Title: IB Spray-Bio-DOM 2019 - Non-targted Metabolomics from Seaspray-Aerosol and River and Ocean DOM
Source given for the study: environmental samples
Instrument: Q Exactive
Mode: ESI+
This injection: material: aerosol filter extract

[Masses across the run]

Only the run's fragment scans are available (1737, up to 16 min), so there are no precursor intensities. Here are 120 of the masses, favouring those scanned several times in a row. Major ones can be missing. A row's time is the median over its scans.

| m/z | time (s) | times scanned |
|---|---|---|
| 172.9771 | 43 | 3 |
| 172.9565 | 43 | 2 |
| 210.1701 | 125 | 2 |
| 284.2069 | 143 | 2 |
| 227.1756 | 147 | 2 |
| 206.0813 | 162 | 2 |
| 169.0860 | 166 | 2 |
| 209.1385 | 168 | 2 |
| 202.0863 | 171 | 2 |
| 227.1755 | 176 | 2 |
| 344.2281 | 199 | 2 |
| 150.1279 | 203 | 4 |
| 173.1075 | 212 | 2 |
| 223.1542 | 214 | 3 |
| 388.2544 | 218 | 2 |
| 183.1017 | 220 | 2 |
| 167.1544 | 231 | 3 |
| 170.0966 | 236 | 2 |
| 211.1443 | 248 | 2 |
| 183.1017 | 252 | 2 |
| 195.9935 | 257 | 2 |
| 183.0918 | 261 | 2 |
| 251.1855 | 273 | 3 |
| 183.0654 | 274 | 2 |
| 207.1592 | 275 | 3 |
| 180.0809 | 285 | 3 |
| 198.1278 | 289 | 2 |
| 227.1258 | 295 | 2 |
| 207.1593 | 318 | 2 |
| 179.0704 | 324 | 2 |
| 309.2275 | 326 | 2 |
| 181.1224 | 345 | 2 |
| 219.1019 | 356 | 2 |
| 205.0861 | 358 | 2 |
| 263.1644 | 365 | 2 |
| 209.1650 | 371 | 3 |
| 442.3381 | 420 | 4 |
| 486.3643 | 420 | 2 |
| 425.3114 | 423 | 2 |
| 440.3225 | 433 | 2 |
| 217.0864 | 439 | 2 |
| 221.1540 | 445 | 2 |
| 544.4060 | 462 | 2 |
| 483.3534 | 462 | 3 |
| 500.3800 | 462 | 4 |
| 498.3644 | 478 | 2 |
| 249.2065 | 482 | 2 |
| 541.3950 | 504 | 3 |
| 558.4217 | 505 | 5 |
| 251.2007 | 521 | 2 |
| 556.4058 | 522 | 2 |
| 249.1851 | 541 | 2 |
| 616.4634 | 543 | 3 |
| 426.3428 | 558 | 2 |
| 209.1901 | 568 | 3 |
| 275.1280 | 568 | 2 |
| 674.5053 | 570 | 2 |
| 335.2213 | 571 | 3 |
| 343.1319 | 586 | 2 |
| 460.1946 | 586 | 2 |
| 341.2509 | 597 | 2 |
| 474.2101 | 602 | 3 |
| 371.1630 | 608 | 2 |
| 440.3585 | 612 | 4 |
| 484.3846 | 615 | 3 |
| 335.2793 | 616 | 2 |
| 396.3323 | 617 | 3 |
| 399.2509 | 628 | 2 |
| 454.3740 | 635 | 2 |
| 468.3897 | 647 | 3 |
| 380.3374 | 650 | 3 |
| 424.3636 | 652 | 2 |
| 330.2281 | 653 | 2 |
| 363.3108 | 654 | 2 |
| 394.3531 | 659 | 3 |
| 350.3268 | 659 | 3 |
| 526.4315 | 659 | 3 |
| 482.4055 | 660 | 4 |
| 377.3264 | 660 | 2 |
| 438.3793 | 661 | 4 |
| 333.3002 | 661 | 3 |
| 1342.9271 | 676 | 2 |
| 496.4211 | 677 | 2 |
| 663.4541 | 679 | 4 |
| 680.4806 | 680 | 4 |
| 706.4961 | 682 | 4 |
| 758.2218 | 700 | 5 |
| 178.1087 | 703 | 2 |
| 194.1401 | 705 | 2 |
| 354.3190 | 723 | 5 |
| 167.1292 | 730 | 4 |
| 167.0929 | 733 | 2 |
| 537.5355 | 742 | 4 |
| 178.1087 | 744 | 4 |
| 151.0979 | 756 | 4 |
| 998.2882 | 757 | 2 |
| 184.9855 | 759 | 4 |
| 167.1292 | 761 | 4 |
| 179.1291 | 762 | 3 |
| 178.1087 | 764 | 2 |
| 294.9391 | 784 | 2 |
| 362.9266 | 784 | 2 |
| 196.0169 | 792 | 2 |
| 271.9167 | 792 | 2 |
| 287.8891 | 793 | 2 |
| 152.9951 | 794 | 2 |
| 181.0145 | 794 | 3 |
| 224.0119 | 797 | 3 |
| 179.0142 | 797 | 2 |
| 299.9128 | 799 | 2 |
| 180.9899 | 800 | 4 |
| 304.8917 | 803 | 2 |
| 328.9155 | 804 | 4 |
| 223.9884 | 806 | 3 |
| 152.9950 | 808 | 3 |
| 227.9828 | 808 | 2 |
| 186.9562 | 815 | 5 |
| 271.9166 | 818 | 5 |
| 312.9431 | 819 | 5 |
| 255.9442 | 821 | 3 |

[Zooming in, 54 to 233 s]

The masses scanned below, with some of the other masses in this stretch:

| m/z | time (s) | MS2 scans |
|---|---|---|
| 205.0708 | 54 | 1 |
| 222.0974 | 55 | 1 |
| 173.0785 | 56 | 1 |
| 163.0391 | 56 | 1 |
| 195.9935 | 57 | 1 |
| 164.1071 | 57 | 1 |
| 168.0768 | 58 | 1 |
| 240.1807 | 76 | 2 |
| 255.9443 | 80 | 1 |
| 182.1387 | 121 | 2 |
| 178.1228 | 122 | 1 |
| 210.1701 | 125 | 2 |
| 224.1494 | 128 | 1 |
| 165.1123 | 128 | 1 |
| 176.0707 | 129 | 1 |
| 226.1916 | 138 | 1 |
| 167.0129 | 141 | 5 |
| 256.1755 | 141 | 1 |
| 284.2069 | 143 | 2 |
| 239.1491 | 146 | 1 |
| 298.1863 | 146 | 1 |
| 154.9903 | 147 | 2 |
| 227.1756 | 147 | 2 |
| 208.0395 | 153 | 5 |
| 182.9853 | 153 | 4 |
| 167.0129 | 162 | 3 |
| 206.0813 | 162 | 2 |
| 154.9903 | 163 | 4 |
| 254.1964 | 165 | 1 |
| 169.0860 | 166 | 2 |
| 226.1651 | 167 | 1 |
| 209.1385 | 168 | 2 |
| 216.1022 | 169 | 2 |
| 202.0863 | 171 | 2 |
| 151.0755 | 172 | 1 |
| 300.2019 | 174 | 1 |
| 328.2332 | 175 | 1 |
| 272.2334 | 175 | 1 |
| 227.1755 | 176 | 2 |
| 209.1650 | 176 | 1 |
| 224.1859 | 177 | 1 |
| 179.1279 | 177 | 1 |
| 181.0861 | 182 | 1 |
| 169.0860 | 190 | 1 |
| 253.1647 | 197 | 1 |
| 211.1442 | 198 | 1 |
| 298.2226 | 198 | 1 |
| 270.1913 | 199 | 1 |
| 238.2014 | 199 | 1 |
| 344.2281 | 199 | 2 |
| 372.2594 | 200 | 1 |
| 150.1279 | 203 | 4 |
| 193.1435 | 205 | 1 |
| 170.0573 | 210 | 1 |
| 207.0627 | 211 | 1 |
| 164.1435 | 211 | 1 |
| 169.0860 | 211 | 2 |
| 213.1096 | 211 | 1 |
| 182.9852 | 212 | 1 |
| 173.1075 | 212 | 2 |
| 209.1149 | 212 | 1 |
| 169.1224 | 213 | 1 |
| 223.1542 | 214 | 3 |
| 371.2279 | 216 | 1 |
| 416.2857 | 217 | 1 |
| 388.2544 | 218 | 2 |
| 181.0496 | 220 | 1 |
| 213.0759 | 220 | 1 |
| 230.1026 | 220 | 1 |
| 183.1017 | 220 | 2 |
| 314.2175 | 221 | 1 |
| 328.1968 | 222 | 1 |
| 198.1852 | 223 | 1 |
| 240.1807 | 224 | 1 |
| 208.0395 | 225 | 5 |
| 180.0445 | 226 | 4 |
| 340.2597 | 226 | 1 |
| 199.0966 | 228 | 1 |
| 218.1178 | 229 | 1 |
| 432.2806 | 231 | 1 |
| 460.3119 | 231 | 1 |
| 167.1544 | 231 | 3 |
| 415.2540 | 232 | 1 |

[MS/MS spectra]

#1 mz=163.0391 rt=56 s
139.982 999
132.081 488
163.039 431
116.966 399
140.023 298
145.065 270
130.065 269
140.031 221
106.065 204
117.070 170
Best ion formula, uncertain: C9H7O3+. Some main peaks are unassigned, so the spectrum may be mixed.

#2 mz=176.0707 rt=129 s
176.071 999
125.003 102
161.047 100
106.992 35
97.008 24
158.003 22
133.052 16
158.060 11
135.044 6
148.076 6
Likely formula C10H9NO2 ([M+H]+, ion C10H10NO2+).

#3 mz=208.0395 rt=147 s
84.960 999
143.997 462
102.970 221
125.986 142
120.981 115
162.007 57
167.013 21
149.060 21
Likely calcium adduct ion: CaC7H10N3O2+. Estimated probability 0.80.

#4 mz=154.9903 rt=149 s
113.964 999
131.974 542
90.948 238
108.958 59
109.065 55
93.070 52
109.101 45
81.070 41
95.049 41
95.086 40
Likely iron adduct ion: FeC4H7N2O+. Estimated probability 0.92.

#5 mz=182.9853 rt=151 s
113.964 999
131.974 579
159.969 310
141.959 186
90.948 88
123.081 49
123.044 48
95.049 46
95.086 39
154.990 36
Likely iron adduct ion: FeC5H7N2O2+. A better scan would help confirm this. Estimated probability 0.92.

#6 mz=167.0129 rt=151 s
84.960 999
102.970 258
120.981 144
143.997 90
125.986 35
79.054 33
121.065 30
Likely inorganic or metal-containing ion. Estimated probability 0.80.

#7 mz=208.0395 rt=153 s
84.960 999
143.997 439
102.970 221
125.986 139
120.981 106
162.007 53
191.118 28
Likely calcium adduct ion: CaC7H10N3O2+. Estimated probability 0.80.

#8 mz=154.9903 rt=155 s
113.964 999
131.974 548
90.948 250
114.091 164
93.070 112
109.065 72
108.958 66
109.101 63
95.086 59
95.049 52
Likely iron adduct ion: FeC4H7N2O+. Estimated probability 0.92.

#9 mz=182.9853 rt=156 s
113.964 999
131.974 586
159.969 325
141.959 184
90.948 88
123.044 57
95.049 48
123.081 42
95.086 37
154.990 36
Likely iron adduct ion: FeC5H7N2O2+. A better scan would help confirm this. Estimated probability 0.92.

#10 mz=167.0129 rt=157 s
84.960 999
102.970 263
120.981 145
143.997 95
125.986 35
Likely inorganic or metal-containing ion. Estimated probability 0.80.

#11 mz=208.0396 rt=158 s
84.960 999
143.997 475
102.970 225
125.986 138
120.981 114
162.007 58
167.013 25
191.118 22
Likely calcium adduct ion: CaC7H10N3O2+. Estimated probability 0.80.

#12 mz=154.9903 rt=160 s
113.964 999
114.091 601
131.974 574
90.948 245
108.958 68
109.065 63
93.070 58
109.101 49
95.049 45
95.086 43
Likely iron adduct ion: FeC4H7N2O+. Estimated probability 0.92.

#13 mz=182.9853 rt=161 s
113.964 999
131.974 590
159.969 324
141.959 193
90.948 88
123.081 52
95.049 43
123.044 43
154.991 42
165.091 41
Likely iron adduct ion: FeC5H7N2O2+. A better scan would help confirm this. Estimated probability 0.92.

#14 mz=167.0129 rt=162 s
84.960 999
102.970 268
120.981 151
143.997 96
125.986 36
Likely inorganic or metal-containing ion. Estimated probability 0.80.

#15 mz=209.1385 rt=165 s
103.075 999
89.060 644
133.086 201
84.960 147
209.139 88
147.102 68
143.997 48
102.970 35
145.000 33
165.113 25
[M+H]+ of C9H20O5, probably COCCOCCOCCOCCO. Estimated probability 0.82.
Possible structures for C9H20O5 [M+H]+ (probability): COCCOCCOCCOCCO: 0.82; not listed: 0.18
Peaks: 89.060 C4H9O2+; 103.075 C5H11O2+ (piece *CCOCCOC); 133.086 C6H13O3+ loss of C3H8O2; 147.102 C7H15O3+ (piece *CCOCCOCCOC); 209.139 precursor

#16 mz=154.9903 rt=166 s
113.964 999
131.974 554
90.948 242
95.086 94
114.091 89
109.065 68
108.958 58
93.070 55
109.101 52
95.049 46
Likely iron adduct ion: FeC4H7N2O+. Estimated probability 0.92.

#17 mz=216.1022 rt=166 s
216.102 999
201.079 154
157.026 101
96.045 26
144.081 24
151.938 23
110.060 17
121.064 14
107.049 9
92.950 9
Likely formula C13H13NO2 ([M+H]+, ion C13H14NO2+). Estimated probability 0.80.
Possible structures for C13H13NO2 [M+H]+ (probability): 6-dimethylamino-2-naphthoic acid, CN(C)c1ccc2cc(C(=O)O)ccc2c1: 0.11; 7-ethyl-2,3-dihydro-[1,4]dioxino[2,3-h]quinoline, CCc1ccnc2c3c(ccc12)OCCO3: 0.03; not listed: 0.86
Peaks: 96.045 C5H6NO+; 107.049 C7H7O+; 110.060 C6H8NO+; 121.064 C8H9O+ loss of C5H5NO; 144.081 C10H10N+ loss of C3H4O2; 201.079 C12H11NO2+•; 216.102 precursor

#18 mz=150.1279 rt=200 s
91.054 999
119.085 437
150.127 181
Composition C10H16N+; not identified further. Estimated probability 1.00.
Peaks: 91.054 C7H7+ loss of C3H9N; 119.085 C9H11+ loss of CH5N; 150.127 precursor

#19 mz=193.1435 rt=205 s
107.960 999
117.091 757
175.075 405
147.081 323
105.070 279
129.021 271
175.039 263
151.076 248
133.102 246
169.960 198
Likely formula C9H20O4 ([M+H]+, ion C9H21O4+). Some main peaks are unassigned, so the spectrum may be mixed.

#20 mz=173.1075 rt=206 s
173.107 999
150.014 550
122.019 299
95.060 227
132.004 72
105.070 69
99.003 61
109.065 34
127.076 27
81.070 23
Best ion formula, uncertain: C11H13N2+. This spectrum alone may not be enough to confirm it.

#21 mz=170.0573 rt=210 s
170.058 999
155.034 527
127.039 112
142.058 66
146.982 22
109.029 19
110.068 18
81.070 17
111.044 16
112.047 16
Low-mass fragments fit 155.034 C7H7O4+, 127.039 C6H7O3+.

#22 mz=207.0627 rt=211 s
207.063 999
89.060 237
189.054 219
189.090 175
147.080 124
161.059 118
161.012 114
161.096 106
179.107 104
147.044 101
Composition C9H12NaO4+; not identified further. Another ion of the same compound would help confirm this.

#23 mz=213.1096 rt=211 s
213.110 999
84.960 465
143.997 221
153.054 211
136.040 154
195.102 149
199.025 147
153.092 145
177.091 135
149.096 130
Composition C9H18NaO4+; not identified further. Another ion of the same compound would help confirm this.

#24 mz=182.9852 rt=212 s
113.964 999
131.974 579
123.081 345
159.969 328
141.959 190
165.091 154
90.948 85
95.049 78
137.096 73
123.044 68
Likely inorganic or metal-containing ion. A better scan would help confirm this. Estimated probability 0.78.

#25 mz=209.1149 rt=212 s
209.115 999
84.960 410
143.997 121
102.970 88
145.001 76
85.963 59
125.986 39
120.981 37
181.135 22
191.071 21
Best ion formula, uncertain: C10H18NaO3+.

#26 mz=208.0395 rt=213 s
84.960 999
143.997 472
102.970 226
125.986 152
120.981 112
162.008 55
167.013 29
Likely calcium adduct ion: CaC7H10N3O2+. Estimated probability 0.80.

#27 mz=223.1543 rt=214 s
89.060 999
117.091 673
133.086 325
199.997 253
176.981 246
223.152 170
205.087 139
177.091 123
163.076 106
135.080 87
Tentatively 3,6,9,12-Tetraoxatetradecan-1-ol, CCOCCOCCOCCOCCO (C10H22O5, [M+H]+). Estimated probability 0.53. Likely class: Organooxygen compounds.
Possible structures for C10H22O5 [M+H]+ (probability): 3,6,9,12-Tetraoxatetradecan-1-ol, CCOCCOCCOCCOCCO: 0.53; not listed: 0.47
Peaks: 89.060 C4H9O2+; 117.091 C6H13O2+; 133.086 C6H13O3+ loss of C4H10O2; 135.080 C9H11O+; 223.152 precursor

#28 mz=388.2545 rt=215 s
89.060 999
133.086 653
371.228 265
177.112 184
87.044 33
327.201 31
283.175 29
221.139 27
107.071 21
Tentatively Octaethylene glycol, OCCOCCOCCOCCOCCOCCOCCOCCO (C16H34O9, [M+NH4]+). Estimated probability 0.60. Likely class: Organooxygen compounds.
Possible structures for C16H34O9 [M+NH4]+ (probability): Octaethylene glycol, OCCOCCOCCOCCOCCOCCOCCOCCO: 0.60; not listed: 0.40
Peaks: 89.060 C4H9O2+; 133.086 C6H13O3+; 177.112 C8H17O4+; 371.228 C16H35O9+ loss of NH3

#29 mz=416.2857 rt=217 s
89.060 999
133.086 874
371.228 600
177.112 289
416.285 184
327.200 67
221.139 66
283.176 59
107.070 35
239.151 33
Likely formula C18H38O9 ([M+NH4]+, ion C18H42NO9+). Estimated probability 0.84.
Possible structures for C18H38O9 [M+NH4]+ (probability): 3,6,9,12,15,18,21,24-octaoxahexacosan-1-ol, CCOCCOCCOCCOCCOCCOCCOCCOCCO: 0.41; not listed: 0.59
Peaks: 89.060 C4H9O2+; 133.086 C6H13O3+; 177.112 C8H17O4+; 221.139 C10H21O5+; 283.176 C12H27O7+; 371.228 C16H35O9+ loss of C2H7N; 416.285 precursor

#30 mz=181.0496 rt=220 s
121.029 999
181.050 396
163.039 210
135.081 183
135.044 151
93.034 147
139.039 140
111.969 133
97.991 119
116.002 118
Likely formula C9H8O4 ([M+H]+, ion C9H9O4+). Estimated probability 0.90.
Peaks: 93.034 C6H5O+ loss of C3H4O3; 121.029 C7H5O2+ loss of C2H4O2; 135.044 C8H7O2+ loss of CH2O2; 139.039 C7H7O3+ loss of C2H2O; 163.039 C9H7O3+ loss of H2O; 181.050 precursor

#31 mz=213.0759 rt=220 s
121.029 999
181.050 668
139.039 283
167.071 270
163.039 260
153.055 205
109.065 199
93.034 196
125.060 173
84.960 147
Likely formula C10H12O5 ([M+H]+, ion C10H13O5+). Estimated probability 0.89.
Peaks: 93.034 C6H5O+; 109.065 C7H9O+; 121.029 C7H5O2+ loss of C3H8O3; 125.060 C7H9O2+ loss of C3H4O3; 139.039 C7H7O3+ loss of C3H6O2; 153.055 C8H9O3+ loss of C2H4O2; 163.039 C9H7O3+; 167.071 C9H11O3+ loss of CH2O2; 181.050 C9H9O4+ loss of CH4O

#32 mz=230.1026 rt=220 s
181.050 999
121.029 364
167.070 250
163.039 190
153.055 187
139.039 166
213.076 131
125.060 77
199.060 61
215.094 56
Elutes with scan 31, and together they fit one molecule, C10H12O5, as [M+H]+ there and [M+NH4]+ here. So this ion is probably C10H16NO5+.
Peaks: 121.029 C7H5O2+; 125.060 C7H9O2+; 139.039 C7H7O3+ loss of C3H9NO2; 153.055 C8H9O3+ loss of C2H7NO2; 163.039 C9H7O3+; 167.070 C9H11O3+ loss of CH5NO2; 181.050 C9H9O4+; 199.060 C9H11O5+ loss of CH5N; 213.076 C10H13O5+ loss of NH3

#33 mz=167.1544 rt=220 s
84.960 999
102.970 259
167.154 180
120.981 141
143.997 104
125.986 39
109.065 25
Best ion formula, uncertain: C10H19N2+. Another ion of the same compound would help confirm this. Some main peaks are unassigned, so the spectrum may be mixed.

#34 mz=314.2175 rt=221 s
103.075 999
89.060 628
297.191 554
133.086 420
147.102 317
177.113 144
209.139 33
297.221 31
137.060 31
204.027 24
[M+NH4]+ of C13H28O7, probably hexaethylene glycol monomethyl ether, COCCOCCOCCOCCOCCOCCO. Estimated probability 0.80. Likely class: Organooxygen compounds.
Possible structures for C13H28O7 [M+NH4]+ (probability): hexaethylene glycol monomethyl ether, COCCOCCOCCOCCOCCOCCO: 0.80; not listed: 0.20
Peaks: 89.060 C4H9O2+; 103.075 C5H11O2+ (piece *CCOCCOC); 133.086 C6H13O3+; 147.102 C7H15O3+ (piece *CCOCCOCCOC); 297.191 C13H29O7+ loss of NH3

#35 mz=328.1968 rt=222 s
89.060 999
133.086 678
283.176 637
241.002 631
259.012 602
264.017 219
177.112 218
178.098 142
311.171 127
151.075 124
Tentatively O=COCCOCCOCCOCCOCCOCCO (C13H26O8, [M+NH4]+). Estimated probability 0.63.
Possible structures for C13H26O8 [M+NH4]+ (probability): O=COCCOCCOCCOCCOCCOCCO: 0.63; not listed: 0.37
Peaks: 89.060 C4H9O2+; 133.086 C6H13O3+; 151.075 C9H11O2+; 177.112 C8H17O4+; 283.176 C12H27O7+ loss of CH3NO; 311.171 C13H27O8+ loss of NH3

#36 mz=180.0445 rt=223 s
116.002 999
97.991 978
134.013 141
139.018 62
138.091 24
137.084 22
Likely calcium adduct ion: CaC6H10N3O+. Estimated probability 0.79.

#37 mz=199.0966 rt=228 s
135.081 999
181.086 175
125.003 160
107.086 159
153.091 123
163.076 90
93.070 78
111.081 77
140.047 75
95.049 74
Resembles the [M+H]+ spectrum of Hydroxyphenyllactic acid (O=C(O)C(O)Cc1ccc(O)cc1, m/z 183.0652); the precursor differs by +CH4. Ion C10H15O4+, neutral C10H14O4. Treat the relationship as a lead only.
Peaks: 93.070 C7H9+; 95.049 C6H7O+; 107.086 C8H11+ loss of C2H4O4; 111.081 C7H11O+ loss of C3H4O3; 135.081 C9H11O+ loss of CH2O2 + H2O; 153.091 C9H13O2+ loss of CH2O2; 163.076 C10H11O2+ loss of 2 H2O; 181.086 C10H13O3+ loss of H2O

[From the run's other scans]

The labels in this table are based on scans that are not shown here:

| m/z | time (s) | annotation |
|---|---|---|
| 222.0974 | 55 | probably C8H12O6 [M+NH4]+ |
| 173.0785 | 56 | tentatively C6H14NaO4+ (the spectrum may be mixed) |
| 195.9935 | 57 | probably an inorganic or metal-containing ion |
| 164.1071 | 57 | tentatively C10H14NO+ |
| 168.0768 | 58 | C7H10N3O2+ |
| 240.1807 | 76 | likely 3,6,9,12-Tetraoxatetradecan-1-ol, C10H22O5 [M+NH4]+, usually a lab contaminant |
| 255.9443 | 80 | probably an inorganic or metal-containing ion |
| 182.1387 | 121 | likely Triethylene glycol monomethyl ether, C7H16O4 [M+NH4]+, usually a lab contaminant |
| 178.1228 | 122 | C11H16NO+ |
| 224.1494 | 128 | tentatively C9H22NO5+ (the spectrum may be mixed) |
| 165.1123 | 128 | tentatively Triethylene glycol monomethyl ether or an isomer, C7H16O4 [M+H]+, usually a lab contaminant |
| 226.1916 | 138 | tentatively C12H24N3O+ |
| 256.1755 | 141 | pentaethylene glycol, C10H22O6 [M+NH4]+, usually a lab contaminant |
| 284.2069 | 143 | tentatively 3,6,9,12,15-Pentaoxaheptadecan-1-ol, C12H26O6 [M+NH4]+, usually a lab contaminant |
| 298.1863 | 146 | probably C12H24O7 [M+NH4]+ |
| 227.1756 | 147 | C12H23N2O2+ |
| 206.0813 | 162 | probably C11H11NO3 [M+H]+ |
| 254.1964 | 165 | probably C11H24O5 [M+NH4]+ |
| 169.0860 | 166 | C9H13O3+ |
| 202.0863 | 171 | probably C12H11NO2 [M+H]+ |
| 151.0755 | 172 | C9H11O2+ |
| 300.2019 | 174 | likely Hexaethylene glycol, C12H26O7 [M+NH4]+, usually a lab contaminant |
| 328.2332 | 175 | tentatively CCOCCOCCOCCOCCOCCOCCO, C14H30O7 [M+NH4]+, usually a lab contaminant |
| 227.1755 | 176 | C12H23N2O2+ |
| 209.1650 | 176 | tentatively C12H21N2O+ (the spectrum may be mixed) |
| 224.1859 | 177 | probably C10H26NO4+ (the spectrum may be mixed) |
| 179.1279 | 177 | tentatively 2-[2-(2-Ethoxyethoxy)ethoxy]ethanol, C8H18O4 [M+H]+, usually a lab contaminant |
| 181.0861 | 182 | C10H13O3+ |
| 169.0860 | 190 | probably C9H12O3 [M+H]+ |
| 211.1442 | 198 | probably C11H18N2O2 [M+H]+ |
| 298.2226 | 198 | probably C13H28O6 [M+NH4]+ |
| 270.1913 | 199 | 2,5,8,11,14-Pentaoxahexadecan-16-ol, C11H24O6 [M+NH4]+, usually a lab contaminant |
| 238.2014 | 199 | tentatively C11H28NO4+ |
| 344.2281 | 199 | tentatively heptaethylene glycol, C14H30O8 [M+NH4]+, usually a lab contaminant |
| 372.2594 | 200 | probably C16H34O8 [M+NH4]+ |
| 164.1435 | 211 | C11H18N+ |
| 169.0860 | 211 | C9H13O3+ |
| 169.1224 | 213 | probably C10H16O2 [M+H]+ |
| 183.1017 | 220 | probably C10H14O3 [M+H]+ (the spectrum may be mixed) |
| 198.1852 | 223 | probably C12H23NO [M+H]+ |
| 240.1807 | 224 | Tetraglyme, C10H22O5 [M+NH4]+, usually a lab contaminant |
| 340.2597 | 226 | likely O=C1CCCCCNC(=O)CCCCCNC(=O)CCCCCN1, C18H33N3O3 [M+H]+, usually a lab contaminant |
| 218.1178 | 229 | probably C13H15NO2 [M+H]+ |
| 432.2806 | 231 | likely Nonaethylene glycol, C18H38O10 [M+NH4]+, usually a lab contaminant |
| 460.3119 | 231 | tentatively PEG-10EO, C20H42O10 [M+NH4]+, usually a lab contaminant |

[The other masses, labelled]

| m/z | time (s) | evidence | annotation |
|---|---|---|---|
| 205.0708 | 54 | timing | probably [M+H]+ of the molecule that gives 222.0974 (C8H12O6) |
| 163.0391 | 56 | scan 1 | tentatively C9H7O3+ (the spectrum may be mixed) |
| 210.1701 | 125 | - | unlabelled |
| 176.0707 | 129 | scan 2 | probably C10H9NO2 [M+H]+ |
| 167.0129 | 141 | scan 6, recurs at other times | probably an inorganic or metal-containing ion (perhaps background, or a peak's tail) |
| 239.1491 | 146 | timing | probably [M+H]+ of the molecule that gives 256.1755 (pentaethylene glycol), usually a lab contaminant |
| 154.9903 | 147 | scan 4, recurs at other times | probably an iron adduct ion (perhaps background, or a peak's tail) |
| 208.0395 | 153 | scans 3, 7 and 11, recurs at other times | probably a calcium adduct ion (perhaps background, or a peak's tail) |
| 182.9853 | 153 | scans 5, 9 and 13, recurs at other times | probably an iron adduct ion (perhaps background, or a peak's tail) |
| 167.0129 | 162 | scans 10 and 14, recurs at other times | probably an inorganic or metal-containing ion (perhaps background, or a peak's tail) |
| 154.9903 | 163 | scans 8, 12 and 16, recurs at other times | probably an iron adduct ion (perhaps background, or a peak's tail) |
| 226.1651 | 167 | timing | probably [M+NH4]+ of the molecule that gives 209.1385 (likely COCCOCCOCCOCCO), usually a lab contaminant |
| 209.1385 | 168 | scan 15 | likely COCCOCCOCCOCCO, C9H20O5 [M+H]+, usually a lab contaminant |
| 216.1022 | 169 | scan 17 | probably C13H13NO2 [M+H]+ |
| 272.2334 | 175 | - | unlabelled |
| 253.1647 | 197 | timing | probably [M+H]+ of the molecule that gives 270.1913 (2,5,8,11,14-Pentaoxahexadecan-16-ol), usually a lab contaminant |
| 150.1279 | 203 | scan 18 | C10H16N+ |
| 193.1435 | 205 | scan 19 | probably C9H20O4 [M+H]+ (the spectrum may be mixed) |
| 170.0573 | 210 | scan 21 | unlabelled |
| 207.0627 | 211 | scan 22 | probably C9H12NaO4+ |
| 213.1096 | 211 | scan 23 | probably C9H18NaO4+ |
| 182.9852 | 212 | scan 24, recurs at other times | probably an inorganic or metal-containing ion (perhaps background, or a peak's tail) |
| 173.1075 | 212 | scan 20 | tentatively C11H13N2+ |
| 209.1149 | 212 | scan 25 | tentatively C10H18NaO3+ |
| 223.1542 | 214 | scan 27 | tentatively 3,6,9,12-Tetraoxatetradecan-1-ol, C10H22O5 [M+H]+, usually a lab contaminant |
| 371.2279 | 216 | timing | probably [M+H]+ of the molecule that gives 388.2544 (tentatively Octaethylene glycol), usually a lab contaminant |
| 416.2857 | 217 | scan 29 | probably C18H38O9 [M+NH4]+ |
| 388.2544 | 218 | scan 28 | tentatively Octaethylene glycol, C16H34O9 [M+NH4]+, usually a lab contaminant |
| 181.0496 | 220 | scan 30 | probably C9H8O4 [M+H]+ |
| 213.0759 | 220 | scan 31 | probably C10H12O5 [M+H]+ |
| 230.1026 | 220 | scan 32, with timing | probably [M+NH4]+ of the molecule that gives 213.0759 (C10H12O5) |
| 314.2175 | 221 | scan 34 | likely hexaethylene glycol monomethyl ether, C13H28O7 [M+NH4]+, usually a lab contaminant |
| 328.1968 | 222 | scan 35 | tentatively O=COCCOCCOCCOCCOCCOCCO, C13H26O8 [M+NH4]+, usually a lab contaminant |
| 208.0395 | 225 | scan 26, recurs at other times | probably a calcium adduct ion (perhaps background, or a peak's tail) |
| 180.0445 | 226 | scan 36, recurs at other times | probably a calcium adduct ion (perhaps background, or a peak's tail) |
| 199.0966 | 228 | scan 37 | probably C10H14O4 [M+H]+ |
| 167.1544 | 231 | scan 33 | tentatively C10H19N2+ (the spectrum may be mixed) |
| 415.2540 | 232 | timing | probably [M+H]+ of the molecule that gives 432.2806 (likely Nonaethylene glycol), usually a lab contaminant |

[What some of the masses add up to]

- At 55 s, 2 masses probably come from one molecule, C8H12O6: 222.0974 [M+NH4]+ and 205.0708 [M+H]+.
- At 141 s, 2 masses probably come from one molecule, pentaethylene glycol (C10H22O6), usually a lab contaminant: 256.1755 [M+NH4]+ and 239.1491 [M+H]+.
- At 168 s, 2 masses probably come from one molecule, likely COCCOCCOCCOCCO (C9H20O5), usually a lab contaminant: 209.1385 [M+H]+ and 226.1651 [M+NH4]+.
- At 199 s, 2 masses probably come from one molecule, 2,5,8,11,14-Pentaoxahexadecan-16-ol (C11H24O6), usually a lab contaminant: 270.1913 [M+NH4]+ and 253.1647 [M+H]+.
- At 218 s, 2 masses probably come from one molecule, tentatively Octaethylene glycol (C16H34O9), usually a lab contaminant: 388.2544 [M+NH4]+ and 371.2279 [M+H]+.
- At 220 s, 2 masses probably come from one molecule, C10H12O5: 213.0759 [M+H]+ and 230.1026 [M+NH4]+.
- At 231 s, 2 masses probably come from one molecule, likely Nonaethylene glycol (C18H38O10), usually a lab contaminant: 432.2806 [M+NH4]+ and 415.2540 [M+H]+.